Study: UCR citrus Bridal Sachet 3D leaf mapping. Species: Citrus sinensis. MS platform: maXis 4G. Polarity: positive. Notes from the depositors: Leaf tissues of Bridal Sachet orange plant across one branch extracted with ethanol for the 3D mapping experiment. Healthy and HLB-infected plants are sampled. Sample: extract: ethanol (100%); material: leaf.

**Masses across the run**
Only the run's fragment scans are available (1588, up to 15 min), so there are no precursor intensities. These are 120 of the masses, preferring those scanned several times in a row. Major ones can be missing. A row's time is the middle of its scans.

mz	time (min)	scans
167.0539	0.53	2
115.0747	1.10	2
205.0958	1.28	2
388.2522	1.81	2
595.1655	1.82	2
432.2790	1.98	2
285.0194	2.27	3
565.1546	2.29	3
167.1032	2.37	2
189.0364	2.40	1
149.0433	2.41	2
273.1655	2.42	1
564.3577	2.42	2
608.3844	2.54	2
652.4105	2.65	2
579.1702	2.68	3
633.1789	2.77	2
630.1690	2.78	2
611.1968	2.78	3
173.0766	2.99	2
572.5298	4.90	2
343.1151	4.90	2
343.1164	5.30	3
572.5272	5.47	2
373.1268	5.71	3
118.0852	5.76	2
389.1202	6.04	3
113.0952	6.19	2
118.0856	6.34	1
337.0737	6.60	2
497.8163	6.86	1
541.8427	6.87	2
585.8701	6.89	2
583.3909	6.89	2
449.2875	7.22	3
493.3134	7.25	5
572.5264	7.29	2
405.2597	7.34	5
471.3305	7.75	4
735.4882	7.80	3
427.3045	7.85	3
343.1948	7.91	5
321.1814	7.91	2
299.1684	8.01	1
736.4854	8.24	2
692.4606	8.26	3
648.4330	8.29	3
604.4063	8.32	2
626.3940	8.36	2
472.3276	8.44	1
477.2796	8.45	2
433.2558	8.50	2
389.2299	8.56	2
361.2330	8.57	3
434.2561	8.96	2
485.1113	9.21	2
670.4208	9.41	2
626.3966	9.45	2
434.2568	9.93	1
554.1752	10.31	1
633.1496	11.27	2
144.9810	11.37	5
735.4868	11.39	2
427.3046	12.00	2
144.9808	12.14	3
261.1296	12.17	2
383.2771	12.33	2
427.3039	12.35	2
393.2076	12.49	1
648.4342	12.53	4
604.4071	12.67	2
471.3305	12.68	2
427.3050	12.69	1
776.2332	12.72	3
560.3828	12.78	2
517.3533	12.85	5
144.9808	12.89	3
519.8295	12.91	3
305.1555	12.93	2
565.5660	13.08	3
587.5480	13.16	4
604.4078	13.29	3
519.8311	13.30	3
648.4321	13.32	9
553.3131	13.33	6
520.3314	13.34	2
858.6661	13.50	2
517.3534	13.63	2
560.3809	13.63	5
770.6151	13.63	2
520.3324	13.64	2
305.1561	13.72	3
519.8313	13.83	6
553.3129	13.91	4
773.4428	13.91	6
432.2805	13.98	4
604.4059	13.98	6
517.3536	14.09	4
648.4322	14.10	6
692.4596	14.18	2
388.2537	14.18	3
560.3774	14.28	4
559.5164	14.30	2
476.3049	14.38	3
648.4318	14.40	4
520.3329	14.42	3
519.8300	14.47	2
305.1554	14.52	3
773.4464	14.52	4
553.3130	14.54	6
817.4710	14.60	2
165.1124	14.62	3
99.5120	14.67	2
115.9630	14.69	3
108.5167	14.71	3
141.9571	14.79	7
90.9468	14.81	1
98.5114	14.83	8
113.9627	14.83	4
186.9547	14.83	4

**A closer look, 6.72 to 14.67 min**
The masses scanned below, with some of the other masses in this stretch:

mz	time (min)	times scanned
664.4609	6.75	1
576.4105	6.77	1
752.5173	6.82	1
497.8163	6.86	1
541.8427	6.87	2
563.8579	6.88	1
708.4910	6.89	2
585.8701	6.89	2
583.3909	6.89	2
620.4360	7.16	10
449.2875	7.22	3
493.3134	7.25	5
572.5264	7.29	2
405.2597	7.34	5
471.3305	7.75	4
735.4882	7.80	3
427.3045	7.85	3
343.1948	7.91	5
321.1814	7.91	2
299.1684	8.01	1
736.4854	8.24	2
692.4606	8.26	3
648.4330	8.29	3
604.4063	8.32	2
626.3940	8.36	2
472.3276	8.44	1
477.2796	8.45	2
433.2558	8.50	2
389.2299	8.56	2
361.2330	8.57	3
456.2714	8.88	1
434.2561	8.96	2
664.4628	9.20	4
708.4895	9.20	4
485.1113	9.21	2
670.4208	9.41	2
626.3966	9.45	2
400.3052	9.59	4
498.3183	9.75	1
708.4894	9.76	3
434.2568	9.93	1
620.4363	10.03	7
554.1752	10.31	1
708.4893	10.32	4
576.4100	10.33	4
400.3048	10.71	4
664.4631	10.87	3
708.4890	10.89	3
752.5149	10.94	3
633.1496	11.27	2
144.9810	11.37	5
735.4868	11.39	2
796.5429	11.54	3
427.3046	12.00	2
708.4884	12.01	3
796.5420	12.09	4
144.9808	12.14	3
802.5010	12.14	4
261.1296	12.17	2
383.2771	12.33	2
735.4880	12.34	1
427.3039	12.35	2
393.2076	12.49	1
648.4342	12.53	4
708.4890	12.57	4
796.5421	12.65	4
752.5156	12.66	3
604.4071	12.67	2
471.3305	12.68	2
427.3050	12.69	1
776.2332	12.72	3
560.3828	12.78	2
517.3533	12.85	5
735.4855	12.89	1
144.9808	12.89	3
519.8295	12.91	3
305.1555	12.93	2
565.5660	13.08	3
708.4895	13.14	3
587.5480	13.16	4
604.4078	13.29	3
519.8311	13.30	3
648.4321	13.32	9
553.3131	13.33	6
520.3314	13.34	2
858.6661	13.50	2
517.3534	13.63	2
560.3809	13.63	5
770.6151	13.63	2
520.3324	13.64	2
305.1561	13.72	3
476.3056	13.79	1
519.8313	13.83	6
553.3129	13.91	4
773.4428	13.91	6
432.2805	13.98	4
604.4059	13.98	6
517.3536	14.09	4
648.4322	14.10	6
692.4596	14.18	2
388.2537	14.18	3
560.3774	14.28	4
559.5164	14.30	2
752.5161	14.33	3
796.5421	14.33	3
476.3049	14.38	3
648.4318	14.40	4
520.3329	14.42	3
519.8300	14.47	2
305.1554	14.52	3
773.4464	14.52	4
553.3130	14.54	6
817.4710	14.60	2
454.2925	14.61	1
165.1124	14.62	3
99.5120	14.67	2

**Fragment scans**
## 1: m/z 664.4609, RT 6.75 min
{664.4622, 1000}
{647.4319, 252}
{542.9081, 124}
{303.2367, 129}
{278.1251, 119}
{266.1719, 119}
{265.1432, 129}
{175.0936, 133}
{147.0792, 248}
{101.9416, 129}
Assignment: Composition C34H66NO11+; not identified further. This scan alone may not settle the call.

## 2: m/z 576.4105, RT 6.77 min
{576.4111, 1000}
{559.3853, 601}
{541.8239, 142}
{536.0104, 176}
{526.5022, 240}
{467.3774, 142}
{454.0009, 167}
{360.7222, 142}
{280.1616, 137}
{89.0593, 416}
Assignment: Precursor loses NH3 to 559.3853. Small ions: 89.0593 C4H9O2+. Possible markers: 89.0593 (polyethylene glycol unit).

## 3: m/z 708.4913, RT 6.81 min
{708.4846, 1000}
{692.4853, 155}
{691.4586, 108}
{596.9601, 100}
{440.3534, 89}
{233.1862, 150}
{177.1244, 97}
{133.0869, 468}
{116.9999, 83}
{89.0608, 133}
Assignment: Composition C36H70NO12+; not identified further. This scan alone may not settle the call.

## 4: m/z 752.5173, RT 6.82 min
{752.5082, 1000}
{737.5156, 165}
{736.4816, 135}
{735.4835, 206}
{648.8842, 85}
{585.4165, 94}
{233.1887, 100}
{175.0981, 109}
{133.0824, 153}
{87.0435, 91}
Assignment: Precursor loses NH3 to 735.4835. Small ions: 87.0435 C4H7O2+.

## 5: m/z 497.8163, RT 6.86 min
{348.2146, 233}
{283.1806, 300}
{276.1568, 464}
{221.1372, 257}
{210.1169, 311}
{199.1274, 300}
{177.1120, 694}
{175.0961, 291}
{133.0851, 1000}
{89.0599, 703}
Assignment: Small ions: 89.0599 C4H9O2+. Possible markers: 89.0599 (polyethylene glycol unit).

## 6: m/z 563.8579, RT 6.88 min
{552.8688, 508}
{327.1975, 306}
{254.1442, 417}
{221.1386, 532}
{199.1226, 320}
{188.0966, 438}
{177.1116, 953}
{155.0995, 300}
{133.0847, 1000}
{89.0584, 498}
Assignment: Small ions: 89.0584 C4H9O2+. Possible markers: 89.0584 (polyethylene glycol unit).

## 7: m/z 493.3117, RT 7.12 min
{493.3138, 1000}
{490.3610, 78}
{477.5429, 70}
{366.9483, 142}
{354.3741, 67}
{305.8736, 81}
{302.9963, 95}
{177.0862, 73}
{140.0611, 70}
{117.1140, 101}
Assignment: Best ion formula, uncertain: C26H46NaO7+. Another ion of the same compound would help confirm this.

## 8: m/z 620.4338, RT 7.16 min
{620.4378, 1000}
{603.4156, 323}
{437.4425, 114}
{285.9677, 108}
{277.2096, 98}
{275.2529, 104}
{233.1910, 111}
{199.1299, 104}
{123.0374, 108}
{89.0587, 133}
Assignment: Best ion formula, uncertain: C32H62NO10+. This scan alone may not settle the call.

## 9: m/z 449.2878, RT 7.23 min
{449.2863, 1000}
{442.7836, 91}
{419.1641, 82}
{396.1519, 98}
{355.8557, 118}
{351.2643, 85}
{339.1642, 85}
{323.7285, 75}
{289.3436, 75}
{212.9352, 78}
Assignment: Composition C24H42NaO6+; not identified further. Another ion of the same compound would help confirm this.

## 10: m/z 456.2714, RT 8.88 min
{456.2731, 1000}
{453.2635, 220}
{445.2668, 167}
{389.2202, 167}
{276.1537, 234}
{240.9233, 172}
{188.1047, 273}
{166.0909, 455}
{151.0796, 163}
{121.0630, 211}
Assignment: Unassigned.

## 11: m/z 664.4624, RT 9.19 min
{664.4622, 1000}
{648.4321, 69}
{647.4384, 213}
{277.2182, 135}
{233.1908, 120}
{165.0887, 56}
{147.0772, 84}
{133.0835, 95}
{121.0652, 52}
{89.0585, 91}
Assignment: Composition C34H66NO11+; not identified further. Confidence 0.99. Class: Benzene and substituted derivatives.
Peaks:
89.0585 = C4H9O2+
121.0652 = C8H9O+
647.4384 = C34H63O11+ (loss of NH3)
648.4321 = C33H62NO11+ (loss of CH4)
664.4622 = precursor

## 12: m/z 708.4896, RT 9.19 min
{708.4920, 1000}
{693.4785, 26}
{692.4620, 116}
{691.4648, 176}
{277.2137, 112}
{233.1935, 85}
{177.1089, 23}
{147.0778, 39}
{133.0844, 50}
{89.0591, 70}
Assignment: Composition C36H70NO12+; not identified further. Confidence 0.98.
Peaks:
89.0591 = C4H9O2+
133.0844 = C6H13O3+
277.2137 = C18H29O2+
691.4648 = C36H67O12+ (loss of NH3)
692.4620 = C35H66NO12+ (loss of CH4)
708.4920 = precursor

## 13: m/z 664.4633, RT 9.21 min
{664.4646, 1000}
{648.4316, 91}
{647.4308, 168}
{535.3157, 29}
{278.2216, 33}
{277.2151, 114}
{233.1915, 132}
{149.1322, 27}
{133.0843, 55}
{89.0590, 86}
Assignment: Composition C34H66NO11+; not identified further. Confidence 0.99. Class: Benzene and substituted derivatives.
Peaks:
89.0590 = C4H9O2+
133.0843 = C6H13O3+
149.1322 = C11H17+
277.2151 = C18H29O2+
647.4308 = C34H63O11+ (loss of NH3)
648.4316 = C33H62NO11+ (loss of CH4)
664.4646 = precursor

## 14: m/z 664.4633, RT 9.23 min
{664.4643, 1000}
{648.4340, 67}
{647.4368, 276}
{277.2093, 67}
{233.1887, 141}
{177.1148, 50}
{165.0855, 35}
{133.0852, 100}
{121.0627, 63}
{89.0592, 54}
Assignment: Composition C34H66NO11+; not identified further. Confidence 0.99.
Peaks:
89.0592 = C4H9O2+
133.0852 = C6H13O3+
647.4368 = C34H63O11+ (loss of NH3)
648.4340 = C33H62NO11+ (loss of CH4)
664.4643 = precursor

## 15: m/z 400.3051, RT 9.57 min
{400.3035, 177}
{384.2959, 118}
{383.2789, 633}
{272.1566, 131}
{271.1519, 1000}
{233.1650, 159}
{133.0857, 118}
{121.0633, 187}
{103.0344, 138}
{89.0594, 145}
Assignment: Composition C22H42NO5+; not identified further. Confidence 0.91.
Peaks:
121.0633 = C8H9O+
271.1519 = C14H23O5+
383.2789 = C22H39O5+ (loss of NH3)
400.3035 = precursor

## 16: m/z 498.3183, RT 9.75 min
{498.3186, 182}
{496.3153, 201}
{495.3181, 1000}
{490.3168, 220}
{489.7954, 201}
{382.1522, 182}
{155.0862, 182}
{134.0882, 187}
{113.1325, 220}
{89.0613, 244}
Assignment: Small ions: 113.1325 C8H17+.

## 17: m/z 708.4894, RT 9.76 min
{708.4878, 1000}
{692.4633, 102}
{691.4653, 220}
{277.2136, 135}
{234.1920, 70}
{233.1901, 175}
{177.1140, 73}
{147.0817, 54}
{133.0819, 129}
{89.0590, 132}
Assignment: Composition C36H70NO12+; not identified further. Confidence 0.98.
Peaks:
89.0590 = C4H9O2+
277.2136 = C18H29O2+
691.4653 = C36H67O12+ (loss of NH3)
708.4878 = precursor

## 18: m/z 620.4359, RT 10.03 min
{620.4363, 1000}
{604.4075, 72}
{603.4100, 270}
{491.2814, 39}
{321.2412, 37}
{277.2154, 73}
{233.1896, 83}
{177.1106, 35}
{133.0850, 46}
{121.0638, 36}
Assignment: Composition C32H62NO10+; not identified further. Confidence 0.99. Class: Benzene and substituted derivatives.
Peaks:
121.0638 = C8H9O+
133.0850 = C6H13O3+
277.2154 = C18H29O2+
321.2412 = C20H33O3+
491.2814 = C24H43O10+
603.4100 = C32H59O10+ (loss of NH3)
604.4075 = C31H58NO10+ (loss of CH4)
620.4363 = precursor

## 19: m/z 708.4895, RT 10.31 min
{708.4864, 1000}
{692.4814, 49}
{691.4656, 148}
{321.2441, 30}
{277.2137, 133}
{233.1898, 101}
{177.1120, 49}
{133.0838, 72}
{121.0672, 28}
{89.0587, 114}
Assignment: Composition C36H70NO12+; not identified further. Confidence 0.93.
Peaks:
89.0587 = C4H9O2+
277.2137 = C18H29O2+
691.4656 = C36H67O12+ (loss of NH3)
708.4864 = precursor

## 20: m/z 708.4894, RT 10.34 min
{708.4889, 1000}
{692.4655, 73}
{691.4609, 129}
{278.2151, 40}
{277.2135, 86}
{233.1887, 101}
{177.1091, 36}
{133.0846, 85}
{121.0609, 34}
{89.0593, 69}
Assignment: Likely formula C36H66O12 ([M+NH4]+, ion C36H70NO12+). Confidence 0.93.
Peaks:
89.0593 = C4H9O2+
133.0846 = C6H13O3+
277.2135 = C18H29O2+
691.4609 = C36H67O12+ (loss of NH3)
708.4889 = precursor
Structure candidates for C36H66O12 [M+NH4]+, most likely first:
Octoxynol-11, CC(C)(C)CC(C)(C)c1ccc(OCCOCCOCCOCCOCCOCCOCCOCCOCCOCCOCCO)cc1, p=51%
CCCCCCCCc1ccc(OCCOCCOCCOCCOCCOCCOCCOCCOCCOCCOCCO)cc1, p=11%
other, p=38%

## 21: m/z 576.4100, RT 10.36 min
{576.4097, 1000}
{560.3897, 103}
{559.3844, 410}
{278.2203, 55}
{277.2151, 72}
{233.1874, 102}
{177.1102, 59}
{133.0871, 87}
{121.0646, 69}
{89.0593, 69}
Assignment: Composition C30H58NO9+; not identified further. Confidence 1.00. Class: Benzene and substituted derivatives.
Peaks:
89.0593 = C4H9O2+
121.0646 = C8H9O+
277.2151 = C18H29O2+
559.3844 = C30H55O9+ (loss of NH3)
576.4097 = precursor

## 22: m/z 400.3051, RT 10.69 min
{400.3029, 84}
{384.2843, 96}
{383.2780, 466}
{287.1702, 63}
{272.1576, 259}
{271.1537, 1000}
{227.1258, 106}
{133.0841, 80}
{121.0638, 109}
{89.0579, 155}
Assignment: Composition C22H42NO5+; not identified further. Confidence 0.90.
Peaks:
121.0638 = C8H9O+
227.1258 = C12H19O4+
271.1537 = C14H23O5+
383.2780 = C22H39O5+ (loss of NH3)
400.3029 = precursor

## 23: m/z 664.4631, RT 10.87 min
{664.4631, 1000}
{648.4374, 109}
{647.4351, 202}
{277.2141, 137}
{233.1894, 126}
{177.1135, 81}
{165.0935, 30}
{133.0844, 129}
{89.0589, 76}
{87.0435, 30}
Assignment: Composition C34H66NO11+; not identified further. Confidence 0.99. Class: Benzene and substituted derivatives.
Peaks:
87.0435 = C4H7O2+
89.0589 = C4H9O2+
133.0844 = C6H13O3+
277.2141 = C18H29O2+
647.4351 = C34H63O11+ (loss of NH3)
664.4631 = precursor

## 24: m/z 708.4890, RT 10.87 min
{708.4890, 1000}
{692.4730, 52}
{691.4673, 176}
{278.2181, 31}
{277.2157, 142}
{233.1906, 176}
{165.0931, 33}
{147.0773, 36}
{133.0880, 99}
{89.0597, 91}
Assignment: Composition C36H70NO12+; not identified further. Confidence 0.98.
Peaks:
89.0597 = C4H9O2+
277.2157 = C18H29O2+
708.4890 = precursor

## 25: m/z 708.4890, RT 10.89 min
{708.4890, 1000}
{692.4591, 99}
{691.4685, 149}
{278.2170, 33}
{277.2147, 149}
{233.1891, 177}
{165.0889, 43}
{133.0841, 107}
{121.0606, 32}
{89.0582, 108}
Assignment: Composition C36H70NO12+; not identified further. Confidence 0.98.
Peaks:
89.0582 = C4H9O2+
133.0841 = C6H13O3+
165.0889 = C10H13O2+
277.2147 = C18H29O2+
692.4591 = C35H66NO12+ (loss of CH4)
708.4890 = precursor

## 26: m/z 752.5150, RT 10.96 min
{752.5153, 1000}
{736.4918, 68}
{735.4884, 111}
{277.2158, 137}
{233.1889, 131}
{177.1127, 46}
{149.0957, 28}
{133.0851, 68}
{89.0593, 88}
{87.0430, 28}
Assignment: Likely formula C38H70O13 ([M+NH4]+, ion C38H74NO13+). Confidence 0.92.
Peaks:
87.0430 = C4H7O2+
89.0593 = C4H9O2+
133.0851 = C6H13O3+
149.0957 = C10H13O+
277.2158 = C18H29O2+
735.4884 = C38H71O13+ (loss of NH3)
752.5153 = precursor
Structure candidates for C38H70O13 [M+NH4]+, most likely first:
CC(C)(C)CC(C)(C)c1ccc(OCCOCCOCCOCCOCCOCCOCCOCCOCCOCCOCCOCCO)cc1, p=9%
CCCCCCCCc1ccc(OCCOCCOCCOCCOCCOCCOCCOCCOCCOCCOCCOCCO)cc1, p=9%
other, p=82%

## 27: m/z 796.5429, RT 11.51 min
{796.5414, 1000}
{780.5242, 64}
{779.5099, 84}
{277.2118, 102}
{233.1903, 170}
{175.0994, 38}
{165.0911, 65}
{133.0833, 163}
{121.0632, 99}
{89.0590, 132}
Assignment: Composition C40H78NO14+; not identified further. Confidence 0.96.
Peaks:
89.0590 = C4H9O2+
121.0632 = C8H9O+
165.0911 = C10H13O2+
779.5099 = C40H75O14+ (loss of NH3)
796.5414 = precursor

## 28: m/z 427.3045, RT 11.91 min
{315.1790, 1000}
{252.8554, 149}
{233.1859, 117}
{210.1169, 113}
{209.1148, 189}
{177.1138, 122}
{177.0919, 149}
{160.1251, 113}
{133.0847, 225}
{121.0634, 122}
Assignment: Composition C24H43O6+; not identified further. Another ion of the same compound would help confirm this. Confidence 0.96.
Peaks:
121.0634 = C8H9O+
177.0919 = C11H13O2+
209.1148 = C12H17O3+
315.1790 = C16H27O6+

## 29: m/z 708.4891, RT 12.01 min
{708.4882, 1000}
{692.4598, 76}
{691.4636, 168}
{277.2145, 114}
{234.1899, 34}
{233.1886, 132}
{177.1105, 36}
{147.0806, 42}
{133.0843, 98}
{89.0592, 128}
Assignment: Composition C36H70NO12+; not identified further. Confidence 0.98.
Peaks:
89.0592 = C4H9O2+
133.0843 = C6H13O3+
147.0806 = C10H11O+
277.2145 = C18H29O2+
691.4636 = C36H67O12+ (loss of NH3)
692.4598 = C35H66NO12+ (loss of CH4)
708.4882 = precursor

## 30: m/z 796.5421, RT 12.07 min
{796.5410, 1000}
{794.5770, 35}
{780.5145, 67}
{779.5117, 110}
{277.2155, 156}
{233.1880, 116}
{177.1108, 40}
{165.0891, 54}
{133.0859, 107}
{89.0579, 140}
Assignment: Composition C40H78NO14+; not identified further. Confidence 0.96.
Peaks:
89.0579 = C4H9O2+
133.0859 = C6H13O3+
165.0891 = C10H13O2+
277.2155 = C18H29O2+
779.5117 = C40H75O14+ (loss of NH3)
780.5145 = C39H74NO14+ (loss of CH4)
796.5410 = precursor

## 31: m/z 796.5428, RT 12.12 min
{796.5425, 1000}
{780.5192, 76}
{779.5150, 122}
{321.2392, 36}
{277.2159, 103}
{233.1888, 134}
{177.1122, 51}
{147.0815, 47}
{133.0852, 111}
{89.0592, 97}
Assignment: Likely formula C40H74O14 ([M+NH4]+, ion C40H78NO14+). Confidence 0.91.
Peaks:
89.0592 = C4H9O2+
133.0852 = C6H13O3+
277.2159 = C18H29O2+
321.2392 = C20H33O3+
779.5150 = C40H75O14+ (loss of NH3)
796.5425 = precursor
Structure candidates for C40H74O14 [M+NH4]+, most likely first:
Triton X-100.13, CC(C)(C)CC(C)(C)c1ccc(OCCOCCOCCOCCOCCOCCOCCOCCOCCOCCOCCOCCOCCO)cc1, p=50%
CCCCCCCCc1ccc(OCCOCCOCCOCCOCCOCCOCCOCCOCCOCCOCCOCCOCCO)cc1, p=11%
other, p=39%

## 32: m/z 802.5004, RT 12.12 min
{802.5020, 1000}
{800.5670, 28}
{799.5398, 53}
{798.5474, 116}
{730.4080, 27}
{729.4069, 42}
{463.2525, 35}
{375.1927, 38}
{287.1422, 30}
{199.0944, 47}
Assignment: No annotation.

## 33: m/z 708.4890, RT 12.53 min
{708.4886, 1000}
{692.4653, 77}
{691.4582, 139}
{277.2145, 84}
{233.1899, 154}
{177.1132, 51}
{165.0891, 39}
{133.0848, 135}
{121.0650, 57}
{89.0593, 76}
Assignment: Composition C36H70NO12+; not identified further. Confidence 0.98.
Peaks:
89.0593 = C4H9O2+
121.0650 = C8H9O+
133.0848 = C6H13O3+
165.0891 = C10H13O2+
277.2145 = C18H29O2+
691.4582 = C36H67O12+ (loss of NH3)

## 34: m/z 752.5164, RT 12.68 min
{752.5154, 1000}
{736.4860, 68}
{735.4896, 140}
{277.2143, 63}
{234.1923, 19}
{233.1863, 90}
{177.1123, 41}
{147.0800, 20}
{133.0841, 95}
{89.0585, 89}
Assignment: Composition C38H74NO13+; not identified further. Confidence 0.99.
Peaks:
89.0585 = C4H9O2+
133.0841 = C6H13O3+
147.0800 = C10H11O+
277.2143 = C18H29O2+
735.4896 = C38H71O13+ (loss of NH3)
736.4860 = C37H70NO13+ (loss of CH4)
752.5154 = precursor

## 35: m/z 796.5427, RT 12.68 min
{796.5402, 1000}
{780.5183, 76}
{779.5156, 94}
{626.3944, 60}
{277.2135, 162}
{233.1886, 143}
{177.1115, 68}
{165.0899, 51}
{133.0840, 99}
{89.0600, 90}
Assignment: Likely formula C40H74O14 ([M+NH4]+, ion C40H78NO14+). Confidence 0.91.
Peaks:
89.0600 = C4H9O2+
133.0840 = C6H13O3+
165.0899 = C10H13O2+
277.2135 = C18H29O2+
779.5156 = C40H75O14+ (loss of NH3)
796.5402 = precursor
Structure candidates for C40H74O14 [M+NH4]+, most likely first:
Triton X-100.13, CC(C)(C)CC(C)(C)c1ccc(OCCOCCOCCOCCOCCOCCOCCOCCOCCOCCOCCOCCOCCO)cc1, p=50%
CCCCCCCCc1ccc(OCCOCCOCCOCCOCCOCCOCCOCCOCCOCCOCCOCCOCCO)cc1, p=11%
other, p=39%

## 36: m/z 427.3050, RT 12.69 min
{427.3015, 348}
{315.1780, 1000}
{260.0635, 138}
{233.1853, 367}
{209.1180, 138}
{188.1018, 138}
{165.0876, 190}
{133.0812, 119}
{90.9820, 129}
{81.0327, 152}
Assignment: Composition C24H43O6+; not identified further. Another ion of the same compound would help confirm this. Confidence 0.98.
Peaks:
81.0327 = C5H5O+
209.1180 = C12H17O3+
315.1780 = C16H27O6+
427.3015 = precursor

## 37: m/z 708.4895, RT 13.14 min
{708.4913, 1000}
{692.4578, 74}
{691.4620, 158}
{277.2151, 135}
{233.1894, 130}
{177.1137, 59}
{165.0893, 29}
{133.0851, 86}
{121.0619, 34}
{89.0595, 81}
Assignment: Composition C36H70NO12+; not identified further. Confidence 0.98.
Peaks:
89.0595 = C4H9O2+
133.0851 = C6H13O3+
165.0893 = C10H13O2+
277.2151 = C18H29O2+
691.4620 = C36H67O12+ (loss of NH3)
692.4578 = C35H66NO12+ (loss of CH4)
708.4913 = precursor

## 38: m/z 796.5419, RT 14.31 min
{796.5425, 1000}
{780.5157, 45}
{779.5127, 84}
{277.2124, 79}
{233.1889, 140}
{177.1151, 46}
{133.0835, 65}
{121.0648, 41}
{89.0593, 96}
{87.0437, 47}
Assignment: Composition C40H78NO14+; not identified further. Confidence 0.96.
Peaks:
87.0437 = C4H7O2+
89.0593 = C4H9O2+
121.0648 = C8H9O+
779.5127 = C40H75O14+ (loss of NH3)
796.5425 = precursor

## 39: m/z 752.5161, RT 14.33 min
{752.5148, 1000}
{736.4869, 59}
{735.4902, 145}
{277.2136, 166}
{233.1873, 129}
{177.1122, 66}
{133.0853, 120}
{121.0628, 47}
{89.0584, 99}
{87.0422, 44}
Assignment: Composition C38H74NO13+; not identified further. Confidence 0.99.
Peaks:
87.0422 = C4H7O2+
89.0584 = C4H9O2+
121.0628 = C8H9O+
133.0853 = C6H13O3+
277.2136 = C18H29O2+
735.4902 = C38H71O13+ (loss of NH3)
736.4869 = C37H70NO13+ (loss of CH4)

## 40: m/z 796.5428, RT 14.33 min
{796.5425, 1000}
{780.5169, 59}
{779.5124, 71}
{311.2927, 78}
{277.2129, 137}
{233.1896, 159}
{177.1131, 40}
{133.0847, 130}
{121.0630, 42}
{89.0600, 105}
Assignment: Composition C40H78NO14+; not identified further. Confidence 0.96.
Peaks:
89.0600 = C4H9O2+
121.0630 = C8H9O+
133.0847 = C6H13O3+
277.2129 = C18H29O2+
311.2927 = C20H39O2+
779.5124 = C40H75O14+ (loss of NH3)
796.5425 = precursor

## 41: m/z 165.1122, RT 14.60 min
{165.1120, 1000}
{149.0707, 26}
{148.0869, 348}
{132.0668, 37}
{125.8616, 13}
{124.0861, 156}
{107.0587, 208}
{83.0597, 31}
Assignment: Composition C8H13N4+; not identified further. Confidence 1.00.
Peaks:
83.0597 = C4H7N2+ (loss of C4H6N2)
107.0587 = C6H7N2+ (loss of C2H6N2)
124.0861 = C6H10N3+ (loss of C2H3N)
148.0869 = C8H10N3+ (loss of NH3)
165.1120 = precursor

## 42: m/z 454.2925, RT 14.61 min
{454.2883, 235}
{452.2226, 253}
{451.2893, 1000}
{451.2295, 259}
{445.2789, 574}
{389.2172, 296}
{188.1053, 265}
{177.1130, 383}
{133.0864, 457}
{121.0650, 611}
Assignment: No confident match or formula.

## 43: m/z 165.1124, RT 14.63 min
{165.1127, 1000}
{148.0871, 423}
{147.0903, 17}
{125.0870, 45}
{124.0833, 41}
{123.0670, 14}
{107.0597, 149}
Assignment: Composition C8H13N4+; not identified further. Confidence 1.00.
Peaks:
107.0597 = C6H7N2+ (loss of C2H6N2)
148.0871 = C8H10N3+ (loss of NH3)
165.1127 = precursor

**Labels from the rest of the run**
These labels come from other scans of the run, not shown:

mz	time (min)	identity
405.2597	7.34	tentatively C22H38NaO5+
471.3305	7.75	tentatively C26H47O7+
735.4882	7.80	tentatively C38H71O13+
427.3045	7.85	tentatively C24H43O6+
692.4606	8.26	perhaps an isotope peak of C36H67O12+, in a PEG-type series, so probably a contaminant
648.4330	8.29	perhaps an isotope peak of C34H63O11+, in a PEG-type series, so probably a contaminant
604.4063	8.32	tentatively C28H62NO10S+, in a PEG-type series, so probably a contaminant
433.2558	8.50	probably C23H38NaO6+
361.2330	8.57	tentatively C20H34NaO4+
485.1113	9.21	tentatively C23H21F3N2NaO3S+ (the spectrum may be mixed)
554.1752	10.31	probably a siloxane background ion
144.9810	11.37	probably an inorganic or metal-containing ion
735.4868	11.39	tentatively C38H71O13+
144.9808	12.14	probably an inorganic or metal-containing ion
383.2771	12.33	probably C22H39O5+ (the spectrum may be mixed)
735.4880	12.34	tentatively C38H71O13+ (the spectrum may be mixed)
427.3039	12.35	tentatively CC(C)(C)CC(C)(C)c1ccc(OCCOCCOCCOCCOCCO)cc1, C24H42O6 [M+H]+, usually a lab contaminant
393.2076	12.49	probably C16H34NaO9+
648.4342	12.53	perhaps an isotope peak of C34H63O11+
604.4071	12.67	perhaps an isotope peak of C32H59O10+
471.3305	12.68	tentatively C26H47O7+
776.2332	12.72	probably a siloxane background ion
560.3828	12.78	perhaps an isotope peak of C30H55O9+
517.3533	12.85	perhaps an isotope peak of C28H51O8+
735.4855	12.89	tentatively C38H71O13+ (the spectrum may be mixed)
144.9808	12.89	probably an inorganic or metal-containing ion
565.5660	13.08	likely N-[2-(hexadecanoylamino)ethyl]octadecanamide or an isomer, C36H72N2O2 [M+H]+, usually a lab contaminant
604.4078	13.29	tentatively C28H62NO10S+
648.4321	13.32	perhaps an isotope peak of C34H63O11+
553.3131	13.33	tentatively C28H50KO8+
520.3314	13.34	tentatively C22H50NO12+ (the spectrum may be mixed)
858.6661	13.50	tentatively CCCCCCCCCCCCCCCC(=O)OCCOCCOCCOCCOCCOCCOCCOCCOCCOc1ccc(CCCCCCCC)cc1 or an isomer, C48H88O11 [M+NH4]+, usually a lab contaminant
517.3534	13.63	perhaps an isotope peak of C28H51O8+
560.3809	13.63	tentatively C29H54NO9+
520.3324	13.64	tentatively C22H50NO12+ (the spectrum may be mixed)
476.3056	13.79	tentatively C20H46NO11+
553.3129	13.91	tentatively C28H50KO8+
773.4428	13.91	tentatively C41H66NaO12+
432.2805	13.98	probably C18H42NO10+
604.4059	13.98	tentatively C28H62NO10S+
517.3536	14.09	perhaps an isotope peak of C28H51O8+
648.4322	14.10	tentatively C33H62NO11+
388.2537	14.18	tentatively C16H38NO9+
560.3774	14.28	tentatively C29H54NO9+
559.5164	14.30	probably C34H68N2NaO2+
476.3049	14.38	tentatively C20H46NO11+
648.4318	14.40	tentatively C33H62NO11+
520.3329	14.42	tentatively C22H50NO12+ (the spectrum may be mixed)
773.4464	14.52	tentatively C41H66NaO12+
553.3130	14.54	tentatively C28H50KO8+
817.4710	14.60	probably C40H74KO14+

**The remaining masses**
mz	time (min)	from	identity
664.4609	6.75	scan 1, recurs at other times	probably C34H66NO11+ (perhaps background, or a peak's tail)
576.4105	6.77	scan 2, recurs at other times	unlabelled (perhaps background, or a peak's tail)
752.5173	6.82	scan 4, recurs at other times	unlabelled (perhaps background, or a peak's tail)
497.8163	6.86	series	likely a PEG-type polymer or detergent, in a series with steps of C2H4O
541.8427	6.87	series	likely a PEG-type polymer or detergent, in a series with steps of C2H4O
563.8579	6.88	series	likely a PEG-type polymer or detergent, in a series with steps of C2H4O
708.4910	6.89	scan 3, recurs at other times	probably C36H70NO12+ (perhaps background, or a peak's tail)
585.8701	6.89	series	likely a PEG-type polymer or detergent, in a series with steps of C2H4O
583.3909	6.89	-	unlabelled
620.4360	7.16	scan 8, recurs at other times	tentatively C32H62NO10+ (perhaps background, or a peak's tail)
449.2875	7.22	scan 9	probably C24H42NaO6+
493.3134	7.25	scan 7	tentatively C26H46NaO7+
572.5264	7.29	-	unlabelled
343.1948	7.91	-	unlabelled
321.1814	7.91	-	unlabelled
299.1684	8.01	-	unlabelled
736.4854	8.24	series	likely a PEG-type polymer or detergent, in a series with steps of C2H4O
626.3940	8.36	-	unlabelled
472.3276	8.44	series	likely a PEG-type polymer or detergent, in a series with steps of C2H4O
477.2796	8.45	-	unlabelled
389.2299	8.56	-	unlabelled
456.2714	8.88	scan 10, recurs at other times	unlabelled (perhaps background, or a peak's tail)
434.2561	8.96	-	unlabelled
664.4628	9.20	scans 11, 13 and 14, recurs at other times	C34H66NO11+ (perhaps background, or a peak's tail)
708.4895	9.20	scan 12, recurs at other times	C36H70NO12+ (perhaps background, or a peak's tail)
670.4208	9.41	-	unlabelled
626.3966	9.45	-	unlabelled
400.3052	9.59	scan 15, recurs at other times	C22H42NO5+ (perhaps background, or a peak's tail)
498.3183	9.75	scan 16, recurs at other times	unlabelled (perhaps background, or a peak's tail)
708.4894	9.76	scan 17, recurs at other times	C36H70NO12+ (perhaps background, or a peak's tail)
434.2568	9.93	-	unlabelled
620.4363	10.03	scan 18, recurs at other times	C32H62NO10+ (perhaps background, or a peak's tail)
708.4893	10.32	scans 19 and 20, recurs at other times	probably C36H66O12 [M+NH4]+ (perhaps background, or a peak's tail)
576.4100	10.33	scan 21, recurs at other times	C30H58NO9+ (perhaps background, or a peak's tail)
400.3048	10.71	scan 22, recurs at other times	C22H42NO5+ (perhaps background, or a peak's tail)
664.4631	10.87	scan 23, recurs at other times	C34H66NO11+ (perhaps background, or a peak's tail)
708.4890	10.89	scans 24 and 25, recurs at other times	C36H70NO12+ (perhaps background, or a peak's tail)
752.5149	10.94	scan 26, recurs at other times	probably C38H70O13 [M+NH4]+ (perhaps background, or a peak's tail)
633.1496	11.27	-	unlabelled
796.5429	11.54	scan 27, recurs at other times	C40H78NO14+ (perhaps background, or a peak's tail)
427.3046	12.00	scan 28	probably C24H43O6+
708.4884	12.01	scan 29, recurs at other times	C36H70NO12+ (perhaps background, or a peak's tail)
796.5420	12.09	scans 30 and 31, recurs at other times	probably C40H74O14 [M+NH4]+ (perhaps background, or a peak's tail)
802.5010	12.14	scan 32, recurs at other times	unlabelled (perhaps background, or a peak's tail)
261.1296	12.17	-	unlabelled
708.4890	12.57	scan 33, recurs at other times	C36H70NO12+ (perhaps background, or a peak's tail)
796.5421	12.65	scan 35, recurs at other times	probably C40H74O14 [M+NH4]+ (perhaps background, or a peak's tail)
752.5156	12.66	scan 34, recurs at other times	C38H74NO13+ (perhaps background, or a peak's tail)
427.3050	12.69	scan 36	probably C24H43O6+
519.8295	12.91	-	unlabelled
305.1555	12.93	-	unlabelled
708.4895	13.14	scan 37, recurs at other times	C36H70NO12+ (perhaps background, or a peak's tail)
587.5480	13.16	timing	probably [M+Na]+ of the molecule that gives 565.5660 (likely N-[2-(hexadecanoylamino)ethyl]octadecanamide or an isomer), usually a lab contaminant
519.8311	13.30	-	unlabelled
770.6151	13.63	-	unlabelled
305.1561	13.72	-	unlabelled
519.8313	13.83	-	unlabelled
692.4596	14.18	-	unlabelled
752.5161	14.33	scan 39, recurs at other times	C38H74NO13+ (perhaps background, or a peak's tail)
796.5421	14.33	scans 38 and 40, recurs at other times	C40H78NO14+ (perhaps background, or a peak's tail)
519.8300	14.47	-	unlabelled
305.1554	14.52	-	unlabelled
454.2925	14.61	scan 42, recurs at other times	unlabelled (perhaps background, or a peak's tail)
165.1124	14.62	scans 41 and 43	C8H13N4+
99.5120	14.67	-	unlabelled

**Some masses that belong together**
- At 13.08 min, 2 masses probably come from one molecule, likely N-[2-(hexadecanoylamino)ethyl]octadecanamide or an isomer (C36H72N2O2), usually a lab contaminant: 565.5660 [M+H]+ and 587.5480 [M+Na]+.